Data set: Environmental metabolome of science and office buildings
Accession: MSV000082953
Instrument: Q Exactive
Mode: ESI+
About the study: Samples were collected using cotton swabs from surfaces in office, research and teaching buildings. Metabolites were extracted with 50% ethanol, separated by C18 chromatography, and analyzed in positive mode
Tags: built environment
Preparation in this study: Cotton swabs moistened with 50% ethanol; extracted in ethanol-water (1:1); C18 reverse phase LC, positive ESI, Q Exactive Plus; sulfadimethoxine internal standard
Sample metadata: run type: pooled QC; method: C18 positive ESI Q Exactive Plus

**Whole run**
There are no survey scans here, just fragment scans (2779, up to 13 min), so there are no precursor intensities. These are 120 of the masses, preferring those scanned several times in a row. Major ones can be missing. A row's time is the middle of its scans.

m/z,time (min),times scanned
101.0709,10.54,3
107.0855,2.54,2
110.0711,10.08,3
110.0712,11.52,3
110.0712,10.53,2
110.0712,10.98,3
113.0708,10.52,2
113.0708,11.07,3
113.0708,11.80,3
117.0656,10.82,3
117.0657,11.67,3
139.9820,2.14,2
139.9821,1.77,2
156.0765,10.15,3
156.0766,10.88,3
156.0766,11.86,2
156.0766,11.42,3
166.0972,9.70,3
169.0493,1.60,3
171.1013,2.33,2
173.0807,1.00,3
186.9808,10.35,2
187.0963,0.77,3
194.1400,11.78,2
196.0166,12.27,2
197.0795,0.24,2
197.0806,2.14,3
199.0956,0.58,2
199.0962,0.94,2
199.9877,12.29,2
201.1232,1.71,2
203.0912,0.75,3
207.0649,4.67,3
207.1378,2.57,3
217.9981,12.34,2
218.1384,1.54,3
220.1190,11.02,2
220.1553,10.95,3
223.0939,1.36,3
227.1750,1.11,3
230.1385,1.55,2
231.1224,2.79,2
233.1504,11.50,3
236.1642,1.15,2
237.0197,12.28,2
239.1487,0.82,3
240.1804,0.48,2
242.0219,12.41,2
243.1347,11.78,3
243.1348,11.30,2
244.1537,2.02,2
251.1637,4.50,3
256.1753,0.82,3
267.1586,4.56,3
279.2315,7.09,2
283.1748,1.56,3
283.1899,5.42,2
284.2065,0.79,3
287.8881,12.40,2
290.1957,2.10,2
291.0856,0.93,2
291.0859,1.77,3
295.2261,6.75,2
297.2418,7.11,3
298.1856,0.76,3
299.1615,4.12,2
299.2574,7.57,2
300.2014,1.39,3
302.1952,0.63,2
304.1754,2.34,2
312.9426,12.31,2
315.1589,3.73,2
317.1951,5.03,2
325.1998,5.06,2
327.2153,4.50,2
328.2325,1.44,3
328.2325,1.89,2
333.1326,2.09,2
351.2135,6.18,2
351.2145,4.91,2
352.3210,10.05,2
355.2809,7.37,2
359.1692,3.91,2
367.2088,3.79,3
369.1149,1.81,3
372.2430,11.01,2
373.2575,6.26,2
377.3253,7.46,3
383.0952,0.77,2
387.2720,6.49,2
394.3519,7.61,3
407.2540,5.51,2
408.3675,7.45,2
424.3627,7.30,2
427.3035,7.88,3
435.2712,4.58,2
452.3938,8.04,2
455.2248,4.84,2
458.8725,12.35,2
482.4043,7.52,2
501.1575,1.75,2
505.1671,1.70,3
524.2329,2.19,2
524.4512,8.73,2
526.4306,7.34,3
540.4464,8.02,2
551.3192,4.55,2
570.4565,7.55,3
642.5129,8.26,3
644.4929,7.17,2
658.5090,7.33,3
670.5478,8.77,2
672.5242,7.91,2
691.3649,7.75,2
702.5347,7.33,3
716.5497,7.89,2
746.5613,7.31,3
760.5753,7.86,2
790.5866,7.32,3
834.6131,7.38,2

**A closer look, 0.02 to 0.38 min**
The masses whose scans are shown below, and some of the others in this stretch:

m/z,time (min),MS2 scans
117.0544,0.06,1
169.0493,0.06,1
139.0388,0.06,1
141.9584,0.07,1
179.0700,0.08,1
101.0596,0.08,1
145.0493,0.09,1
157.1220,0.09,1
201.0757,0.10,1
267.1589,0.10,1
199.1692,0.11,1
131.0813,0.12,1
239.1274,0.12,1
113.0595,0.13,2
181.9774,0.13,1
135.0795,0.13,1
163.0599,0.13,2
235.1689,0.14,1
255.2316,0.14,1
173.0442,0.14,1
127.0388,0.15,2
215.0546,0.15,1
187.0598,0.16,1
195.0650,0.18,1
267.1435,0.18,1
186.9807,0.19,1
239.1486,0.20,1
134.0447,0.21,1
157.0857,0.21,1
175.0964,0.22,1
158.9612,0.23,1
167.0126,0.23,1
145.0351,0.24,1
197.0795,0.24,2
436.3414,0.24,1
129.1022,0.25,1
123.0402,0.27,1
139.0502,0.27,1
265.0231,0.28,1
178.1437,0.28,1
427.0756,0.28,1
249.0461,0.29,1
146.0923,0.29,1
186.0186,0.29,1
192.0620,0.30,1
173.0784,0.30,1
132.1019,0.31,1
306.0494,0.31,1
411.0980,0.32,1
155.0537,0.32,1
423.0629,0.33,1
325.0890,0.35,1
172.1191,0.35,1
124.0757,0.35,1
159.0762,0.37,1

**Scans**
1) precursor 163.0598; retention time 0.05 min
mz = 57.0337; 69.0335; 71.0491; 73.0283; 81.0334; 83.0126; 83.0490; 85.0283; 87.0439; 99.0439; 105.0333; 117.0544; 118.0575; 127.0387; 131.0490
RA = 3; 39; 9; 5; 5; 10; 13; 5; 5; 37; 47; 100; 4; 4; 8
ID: Ion formula C6H11O5+; adduct and structure open.
Peak assignments:
  69.0335: C4H5O+ (loss of C2H6O4)
  71.0491: C4H7O+ (loss of C2H4O4)
  73.0283: C3H5O2+ (loss of C3H6O3)
  81.0334: C5H5O+
  83.0126: C4H3O2+
  83.0490: C5H7O+ (loss of CH4O4)
  85.0283: C4H5O2+ (loss of C2H6O3)
  87.0439: C4H7O2+ (loss of C2H4O3)
  99.0439: C5H7O2+ (loss of CH2O2 + H2O)
  117.0544: C5H9O3+ (loss of CH2O2)

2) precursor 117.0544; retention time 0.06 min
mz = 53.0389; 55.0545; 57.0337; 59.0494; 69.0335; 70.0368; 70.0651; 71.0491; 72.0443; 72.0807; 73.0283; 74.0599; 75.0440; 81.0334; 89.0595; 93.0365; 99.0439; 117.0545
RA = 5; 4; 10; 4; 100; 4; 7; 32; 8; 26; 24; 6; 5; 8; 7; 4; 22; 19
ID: Ion formula C5H9O3+; adduct and structure open.
Peak assignments:
  53.0389: C4H5+ (loss of CH2O2 + H2O)
  57.0337: C3H5O+ (loss of C2H4O2)
  59.0494: C3H7O+ (loss of C2H2O2)
  69.0335: C4H5O+ (loss of CH4O2)
  71.0491: C4H7O+ (loss of CH2O2)
  73.0283: C3H5O2+ (loss of C2H4O)
  75.0440: C3H7O2+ (loss of C2H2O)
  81.0334: C5H5O+ (loss of 2 H2O)
  89.0595: C4H9O2+ (loss of CO)
  99.0439: C5H7O2+ (loss of H2O)
  117.0545: C5H9O3+ (precursor)

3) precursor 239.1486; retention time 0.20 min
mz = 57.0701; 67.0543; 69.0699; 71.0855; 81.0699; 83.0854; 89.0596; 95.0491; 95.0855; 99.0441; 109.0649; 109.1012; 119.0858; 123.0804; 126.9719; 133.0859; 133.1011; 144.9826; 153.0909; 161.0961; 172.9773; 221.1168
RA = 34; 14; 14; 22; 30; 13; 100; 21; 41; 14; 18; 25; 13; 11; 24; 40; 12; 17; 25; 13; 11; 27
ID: Tentative composition C10H23O6+.
Candidates for C10H22O6 [M+H]+, with the chance of each:
  pentaethylene glycol, OCCOCCOCCOCCOCCO: 0.14
  4-methylnonane-1,2,3,7,8,9-hexol, CC(CCC(O)C(O)CO)C(O)C(O)CO: 0.03
  something else: 0.83
Peak assignments:
  57.0701: C4H9+
  67.0543: C5H7+
  69.0699: C5H9+
  71.0855: C5H11+
  81.0699: C6H9+
  83.0854: C6H11+
  89.0596: C4H9O2+
  95.0491: C6H7O+
  95.0855: C7H11+
  99.0441: C5H7O2+
  109.0649: C7H9O+
  109.1012: C8H13+
  119.0858: C9H11+
  123.0804: C8H11O+
  133.0859: C6H13O3+
  153.0909: C9H13O2+

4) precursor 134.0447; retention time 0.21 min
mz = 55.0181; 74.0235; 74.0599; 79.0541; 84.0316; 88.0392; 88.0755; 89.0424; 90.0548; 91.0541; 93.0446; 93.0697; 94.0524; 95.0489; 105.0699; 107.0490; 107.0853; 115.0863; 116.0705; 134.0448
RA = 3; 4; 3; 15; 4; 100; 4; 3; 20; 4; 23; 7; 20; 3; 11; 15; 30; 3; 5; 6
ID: [M+H]+ of C4H7NO4; best candidate, uncertain: Aspartic acid, NC(CC(=O)O)C(=O)O. Likely class: Carboxylic acids and derivatives.
Candidates for C4H7NO4 [M+H]+, with the chance of each:
  Aspartic acid, NC(CC(=O)O)C(=O)O: 0.67
  2-(carboxyamino)propanoic acid, CC(NC(=O)O)C(=O)O: 0.04
  something else: 0.29
Peak assignments:
  88.0392: C3H6NO2+ (loss of CH2O2)
  90.0548: C3H8NO2+ (loss of CO2)
  134.0448: C4H8NO4+ (precursor)

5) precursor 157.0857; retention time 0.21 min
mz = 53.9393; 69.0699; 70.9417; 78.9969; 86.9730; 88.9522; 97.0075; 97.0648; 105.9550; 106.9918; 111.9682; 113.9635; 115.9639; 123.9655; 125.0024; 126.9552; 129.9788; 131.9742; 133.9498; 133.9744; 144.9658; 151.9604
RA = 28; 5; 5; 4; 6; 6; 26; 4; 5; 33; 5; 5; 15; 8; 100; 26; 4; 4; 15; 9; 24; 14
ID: Tentative composition C8H13O3+. Some main peaks are unassigned, so the spectrum may be mixed.

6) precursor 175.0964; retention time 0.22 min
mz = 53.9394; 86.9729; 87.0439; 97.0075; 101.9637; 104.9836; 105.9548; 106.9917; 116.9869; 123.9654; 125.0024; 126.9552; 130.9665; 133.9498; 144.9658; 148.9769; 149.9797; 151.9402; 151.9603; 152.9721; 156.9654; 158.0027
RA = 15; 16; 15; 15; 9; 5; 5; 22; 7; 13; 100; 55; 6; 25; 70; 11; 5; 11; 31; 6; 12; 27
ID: Tentative composition C8H15O4+. A better scan would help confirm this. Some main peaks are unassigned, so the spectrum may be mixed.

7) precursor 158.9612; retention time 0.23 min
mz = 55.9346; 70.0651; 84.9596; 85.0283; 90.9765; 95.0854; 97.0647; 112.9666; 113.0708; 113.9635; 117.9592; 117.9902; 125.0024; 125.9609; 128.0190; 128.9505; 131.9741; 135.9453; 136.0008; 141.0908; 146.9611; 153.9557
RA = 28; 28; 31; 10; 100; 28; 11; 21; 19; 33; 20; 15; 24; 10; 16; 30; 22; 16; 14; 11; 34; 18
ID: Likely inorganic or metal-containing ion.

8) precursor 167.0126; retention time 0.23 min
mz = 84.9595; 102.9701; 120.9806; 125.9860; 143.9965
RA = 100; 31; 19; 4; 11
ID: Likely inorganic or metal-containing ion.

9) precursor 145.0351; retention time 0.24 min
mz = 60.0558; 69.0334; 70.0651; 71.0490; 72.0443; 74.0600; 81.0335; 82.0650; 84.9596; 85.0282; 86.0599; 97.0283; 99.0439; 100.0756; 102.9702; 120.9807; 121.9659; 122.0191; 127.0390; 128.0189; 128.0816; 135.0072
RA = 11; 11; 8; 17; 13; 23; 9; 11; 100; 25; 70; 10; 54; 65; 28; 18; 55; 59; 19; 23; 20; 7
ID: Low-mass fragments fit 99.0439 C5H7O2+, 97.0283 C5H5O2+, 85.0282 C4H5O2+, 74.0600 C3H8NO+, 72.0443 C3H6NO+, 71.0490 C4H7O+, 69.0334 C4H5O+.

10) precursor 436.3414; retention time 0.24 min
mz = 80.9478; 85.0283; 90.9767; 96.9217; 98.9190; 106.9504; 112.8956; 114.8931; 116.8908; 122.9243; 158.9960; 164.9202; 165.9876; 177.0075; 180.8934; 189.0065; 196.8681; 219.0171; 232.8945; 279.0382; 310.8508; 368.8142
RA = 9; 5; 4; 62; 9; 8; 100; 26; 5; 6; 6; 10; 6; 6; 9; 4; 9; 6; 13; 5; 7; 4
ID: Tentative composition C26H46NO4+. A better scan would help confirm this. Some main peaks are unassigned, so the spectrum may be mixed.

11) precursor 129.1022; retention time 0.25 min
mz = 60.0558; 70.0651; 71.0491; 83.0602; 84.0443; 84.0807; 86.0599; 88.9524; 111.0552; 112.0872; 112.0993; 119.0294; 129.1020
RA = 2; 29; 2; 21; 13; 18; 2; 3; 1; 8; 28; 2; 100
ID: Ion formula C6H13N2O+; adduct and structure open.
Peak assignments:
  70.0651: C4H8N+ (loss of C2H5NO)
  71.0491: C4H7O+ (loss of C2H6N2)
  83.0602: C4H7N2+ (loss of C2H6O)
  84.0443: C4H6NO+ (loss of C2H7N)
  84.0807: C5H10N+ (loss of CH3NO)
  86.0599: C4H8NO+ (loss of C2H5N)
  129.1020: C6H13N2O+ (precursor)

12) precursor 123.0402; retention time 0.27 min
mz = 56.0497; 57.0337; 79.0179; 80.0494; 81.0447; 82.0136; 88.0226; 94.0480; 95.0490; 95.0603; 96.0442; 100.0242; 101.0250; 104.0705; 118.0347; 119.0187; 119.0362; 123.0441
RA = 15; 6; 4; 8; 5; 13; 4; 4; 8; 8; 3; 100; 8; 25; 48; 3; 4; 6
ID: Reads as magnesium adduct ion (MgC4H7N2O+). A better scan would help confirm this.

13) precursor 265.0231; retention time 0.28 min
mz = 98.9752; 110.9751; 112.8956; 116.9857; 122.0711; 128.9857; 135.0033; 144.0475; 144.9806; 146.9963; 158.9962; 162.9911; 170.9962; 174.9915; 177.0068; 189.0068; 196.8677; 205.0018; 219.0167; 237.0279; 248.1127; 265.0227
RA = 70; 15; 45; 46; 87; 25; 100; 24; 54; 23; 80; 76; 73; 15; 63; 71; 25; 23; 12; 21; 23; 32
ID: Reads as calcium adduct ion (CaC7H13O8+). A better scan would help confirm this.

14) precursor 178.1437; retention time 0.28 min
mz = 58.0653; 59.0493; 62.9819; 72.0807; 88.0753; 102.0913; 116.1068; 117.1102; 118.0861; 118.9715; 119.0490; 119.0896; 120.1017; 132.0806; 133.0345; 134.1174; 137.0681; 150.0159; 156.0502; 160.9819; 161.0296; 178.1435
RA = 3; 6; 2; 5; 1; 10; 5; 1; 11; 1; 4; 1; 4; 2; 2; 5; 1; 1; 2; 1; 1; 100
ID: Ion formula C8H20NO3+; adduct and structure open.
Candidates for C8H20NO3 [M]+, with the chance of each:
  bis(2-hydroxyethyl)-(3-hydroxypropyl)-methylazanium, C[N+](CCO)(CCO)CCCO: 0.21
  something else: 0.79
Peak assignments:
  58.0653: C3H8N+
  59.0493: C3H7O+
  72.0807: C4H10N+
  88.0753: C4H10NO+ (loss of C4H10O2)
  102.0913: C5H12NO+ (loss of C3H8O2)
  116.1068: C6H14NO+ (loss of C2H6O2)
  118.0861: C5H12NO2+ (loss of C3H8O)
  120.1017: C5H14NO2+ (loss of C3H6O)
  134.1174: C6H16NO2+ (loss of C2H4O)
  178.1435: C8H20NO3+ (precursor)

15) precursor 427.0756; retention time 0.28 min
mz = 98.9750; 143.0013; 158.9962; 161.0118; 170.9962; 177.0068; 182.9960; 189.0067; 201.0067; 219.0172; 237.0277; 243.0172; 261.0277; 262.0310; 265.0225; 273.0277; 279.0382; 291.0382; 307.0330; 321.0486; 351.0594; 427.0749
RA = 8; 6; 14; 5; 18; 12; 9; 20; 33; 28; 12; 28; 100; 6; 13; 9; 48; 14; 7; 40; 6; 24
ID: Likely metal adduct ion.

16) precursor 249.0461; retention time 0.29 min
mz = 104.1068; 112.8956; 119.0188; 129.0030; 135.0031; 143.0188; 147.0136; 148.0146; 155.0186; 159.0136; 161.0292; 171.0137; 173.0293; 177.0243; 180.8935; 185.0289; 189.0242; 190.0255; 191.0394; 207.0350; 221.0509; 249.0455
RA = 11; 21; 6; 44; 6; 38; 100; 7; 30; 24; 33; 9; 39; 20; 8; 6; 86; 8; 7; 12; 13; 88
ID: Precursor loses CO to 221.0509, C2H2O to 207.0350, C2H4O2 to 189.0242.

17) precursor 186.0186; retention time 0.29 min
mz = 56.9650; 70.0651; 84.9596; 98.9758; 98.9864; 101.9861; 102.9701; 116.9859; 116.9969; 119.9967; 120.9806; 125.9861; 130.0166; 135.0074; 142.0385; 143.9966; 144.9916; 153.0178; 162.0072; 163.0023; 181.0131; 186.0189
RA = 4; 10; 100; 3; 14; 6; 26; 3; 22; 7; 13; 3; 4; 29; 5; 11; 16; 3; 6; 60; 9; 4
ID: Reads as calcium adduct ion (CaC4H8N3O3+).

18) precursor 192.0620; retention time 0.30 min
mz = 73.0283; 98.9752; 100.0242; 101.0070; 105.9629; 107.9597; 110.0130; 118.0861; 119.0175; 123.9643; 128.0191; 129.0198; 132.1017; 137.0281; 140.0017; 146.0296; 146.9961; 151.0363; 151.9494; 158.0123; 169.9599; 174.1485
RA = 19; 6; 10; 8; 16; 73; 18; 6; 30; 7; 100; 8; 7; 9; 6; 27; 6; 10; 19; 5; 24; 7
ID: Low-mass fragments fit 73.0283 C3H5O2+.

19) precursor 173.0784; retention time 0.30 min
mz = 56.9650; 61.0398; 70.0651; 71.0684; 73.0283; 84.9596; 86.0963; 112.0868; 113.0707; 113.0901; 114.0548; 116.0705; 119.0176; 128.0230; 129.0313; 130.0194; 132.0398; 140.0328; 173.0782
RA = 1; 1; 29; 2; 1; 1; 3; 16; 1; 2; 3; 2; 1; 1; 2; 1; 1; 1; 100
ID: Low-mass fragments fit 116.0705 C5H10NO2+, 114.0548 C5H8NO2+, 112.0868 C5H10N3+, 70.0651 C4H8N+.

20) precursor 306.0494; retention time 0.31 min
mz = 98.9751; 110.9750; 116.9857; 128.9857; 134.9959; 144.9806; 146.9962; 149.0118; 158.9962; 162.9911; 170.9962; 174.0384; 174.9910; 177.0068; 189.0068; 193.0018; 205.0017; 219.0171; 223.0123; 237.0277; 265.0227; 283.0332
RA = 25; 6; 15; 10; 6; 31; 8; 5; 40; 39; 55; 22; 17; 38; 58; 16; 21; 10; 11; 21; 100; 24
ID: Likely metal adduct ion.

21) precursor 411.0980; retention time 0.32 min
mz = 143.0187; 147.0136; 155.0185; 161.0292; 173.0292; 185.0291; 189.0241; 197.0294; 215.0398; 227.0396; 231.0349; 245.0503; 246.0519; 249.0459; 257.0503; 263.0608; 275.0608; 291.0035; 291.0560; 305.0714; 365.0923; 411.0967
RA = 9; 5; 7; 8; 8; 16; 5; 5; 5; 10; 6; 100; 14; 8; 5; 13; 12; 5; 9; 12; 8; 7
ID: Candidate ion formulas, none certain: C15H24ClN2O7S+, score 0.20.

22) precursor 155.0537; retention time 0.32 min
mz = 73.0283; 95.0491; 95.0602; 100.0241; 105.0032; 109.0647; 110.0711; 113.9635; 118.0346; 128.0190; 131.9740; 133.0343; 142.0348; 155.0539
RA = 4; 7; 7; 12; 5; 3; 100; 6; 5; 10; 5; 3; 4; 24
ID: Tentative composition C3H8N4NaO2+. Some main peaks are unassigned, so the spectrum may be mixed.

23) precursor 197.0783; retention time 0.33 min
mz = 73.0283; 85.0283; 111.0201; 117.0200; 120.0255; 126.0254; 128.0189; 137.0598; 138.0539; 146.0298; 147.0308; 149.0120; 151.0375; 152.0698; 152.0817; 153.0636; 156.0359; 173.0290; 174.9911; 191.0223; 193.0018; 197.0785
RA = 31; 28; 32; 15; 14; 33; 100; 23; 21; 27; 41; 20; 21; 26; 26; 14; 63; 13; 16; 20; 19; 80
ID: Ion formula C8H14NaO4+; adduct and structure open. This ion alone may not settle the call. Some main peaks are unassigned, so the spectrum may be mixed.

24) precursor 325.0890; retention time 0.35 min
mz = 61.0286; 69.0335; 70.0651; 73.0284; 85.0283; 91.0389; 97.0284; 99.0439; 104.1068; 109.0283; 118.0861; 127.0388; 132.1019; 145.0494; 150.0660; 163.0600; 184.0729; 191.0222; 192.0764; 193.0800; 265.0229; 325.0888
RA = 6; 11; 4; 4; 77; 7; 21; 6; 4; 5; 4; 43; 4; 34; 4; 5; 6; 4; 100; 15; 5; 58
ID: Tentative composition C13H18NaO8+. A better scan would help confirm this.
Peak assignments:
  61.0286: C2H5O2+
  69.0335: C4H5O+
  73.0284: C3H5O2+
  85.0283: C4H5O2+
  91.0389: C3H7O3+
  97.0284: C5H5O2+
  99.0439: C5H7O2+
  109.0283: C6H5O2+
  127.0388: C6H7O3+
  145.0494: C6H9O4+
  163.0600: C6H11O5+
  325.0888: C13H18NaO8+ (precursor)

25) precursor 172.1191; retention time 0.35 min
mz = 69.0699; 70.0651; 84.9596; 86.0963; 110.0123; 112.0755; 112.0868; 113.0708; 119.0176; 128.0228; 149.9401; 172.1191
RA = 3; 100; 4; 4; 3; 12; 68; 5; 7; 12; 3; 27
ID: Ion formula C6H14N5O+; adduct and structure open.
Peak assignments:
  70.0651: C4H8N+
  112.0868: C5H10N3+ (loss of CH4N2O)
  113.0708: C5H9N2O+ (loss of CH5N3)
  172.1191: C6H14N5O+ (precursor)

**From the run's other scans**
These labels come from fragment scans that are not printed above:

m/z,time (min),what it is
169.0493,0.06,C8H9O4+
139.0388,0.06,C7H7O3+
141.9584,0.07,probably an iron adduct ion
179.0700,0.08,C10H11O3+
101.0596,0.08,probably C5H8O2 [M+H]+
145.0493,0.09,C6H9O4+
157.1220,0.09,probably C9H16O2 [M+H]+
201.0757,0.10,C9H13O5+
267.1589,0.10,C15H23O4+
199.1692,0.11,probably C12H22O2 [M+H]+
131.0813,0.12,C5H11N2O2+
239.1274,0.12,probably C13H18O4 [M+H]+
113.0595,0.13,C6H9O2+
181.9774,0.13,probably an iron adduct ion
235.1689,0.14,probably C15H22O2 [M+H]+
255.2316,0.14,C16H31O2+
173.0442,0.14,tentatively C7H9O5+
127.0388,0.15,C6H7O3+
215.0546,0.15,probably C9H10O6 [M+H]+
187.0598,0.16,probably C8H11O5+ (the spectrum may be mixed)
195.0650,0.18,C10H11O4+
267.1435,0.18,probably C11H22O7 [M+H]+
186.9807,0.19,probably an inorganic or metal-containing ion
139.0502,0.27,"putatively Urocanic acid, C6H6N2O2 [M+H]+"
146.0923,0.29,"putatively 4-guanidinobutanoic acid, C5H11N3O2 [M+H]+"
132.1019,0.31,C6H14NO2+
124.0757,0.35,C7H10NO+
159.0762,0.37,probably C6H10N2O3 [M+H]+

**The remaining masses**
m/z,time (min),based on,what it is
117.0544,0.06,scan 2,C5H9O3+
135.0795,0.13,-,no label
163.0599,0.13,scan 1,C6H11O5+
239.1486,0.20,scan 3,tentatively C10H23O6+
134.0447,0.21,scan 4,"tentatively Aspartic acid, C4H7NO4 [M+H]+"
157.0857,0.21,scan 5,tentatively C8H13O3+ (the spectrum may be mixed)
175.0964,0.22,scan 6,tentatively C8H15O4+ (the spectrum may be mixed)
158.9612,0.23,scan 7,probably an inorganic or metal-containing ion
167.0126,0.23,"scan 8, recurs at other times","probably an inorganic or metal-containing ion (perhaps background, or a peak's tail)"
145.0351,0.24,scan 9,no label
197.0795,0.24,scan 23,probably C8H14NaO4+ (the spectrum may be mixed)
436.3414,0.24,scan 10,tentatively C26H46NO4+ (the spectrum may be mixed)
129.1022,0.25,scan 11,C6H13N2O+
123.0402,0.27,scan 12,probably a magnesium adduct ion
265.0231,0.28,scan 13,probably a calcium adduct ion
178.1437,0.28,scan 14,C8H20NO3+
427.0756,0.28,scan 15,probably a metal adduct ion
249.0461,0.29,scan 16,no label
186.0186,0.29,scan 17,probably a calcium adduct ion
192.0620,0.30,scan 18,no label
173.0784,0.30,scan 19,no label
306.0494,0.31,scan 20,probably a metal adduct ion
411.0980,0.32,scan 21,no label
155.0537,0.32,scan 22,tentatively C3H8N4NaO2+ (the spectrum may be mixed)
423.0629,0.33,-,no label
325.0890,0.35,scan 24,tentatively C13H18NaO8+
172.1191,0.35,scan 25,C6H14N5O+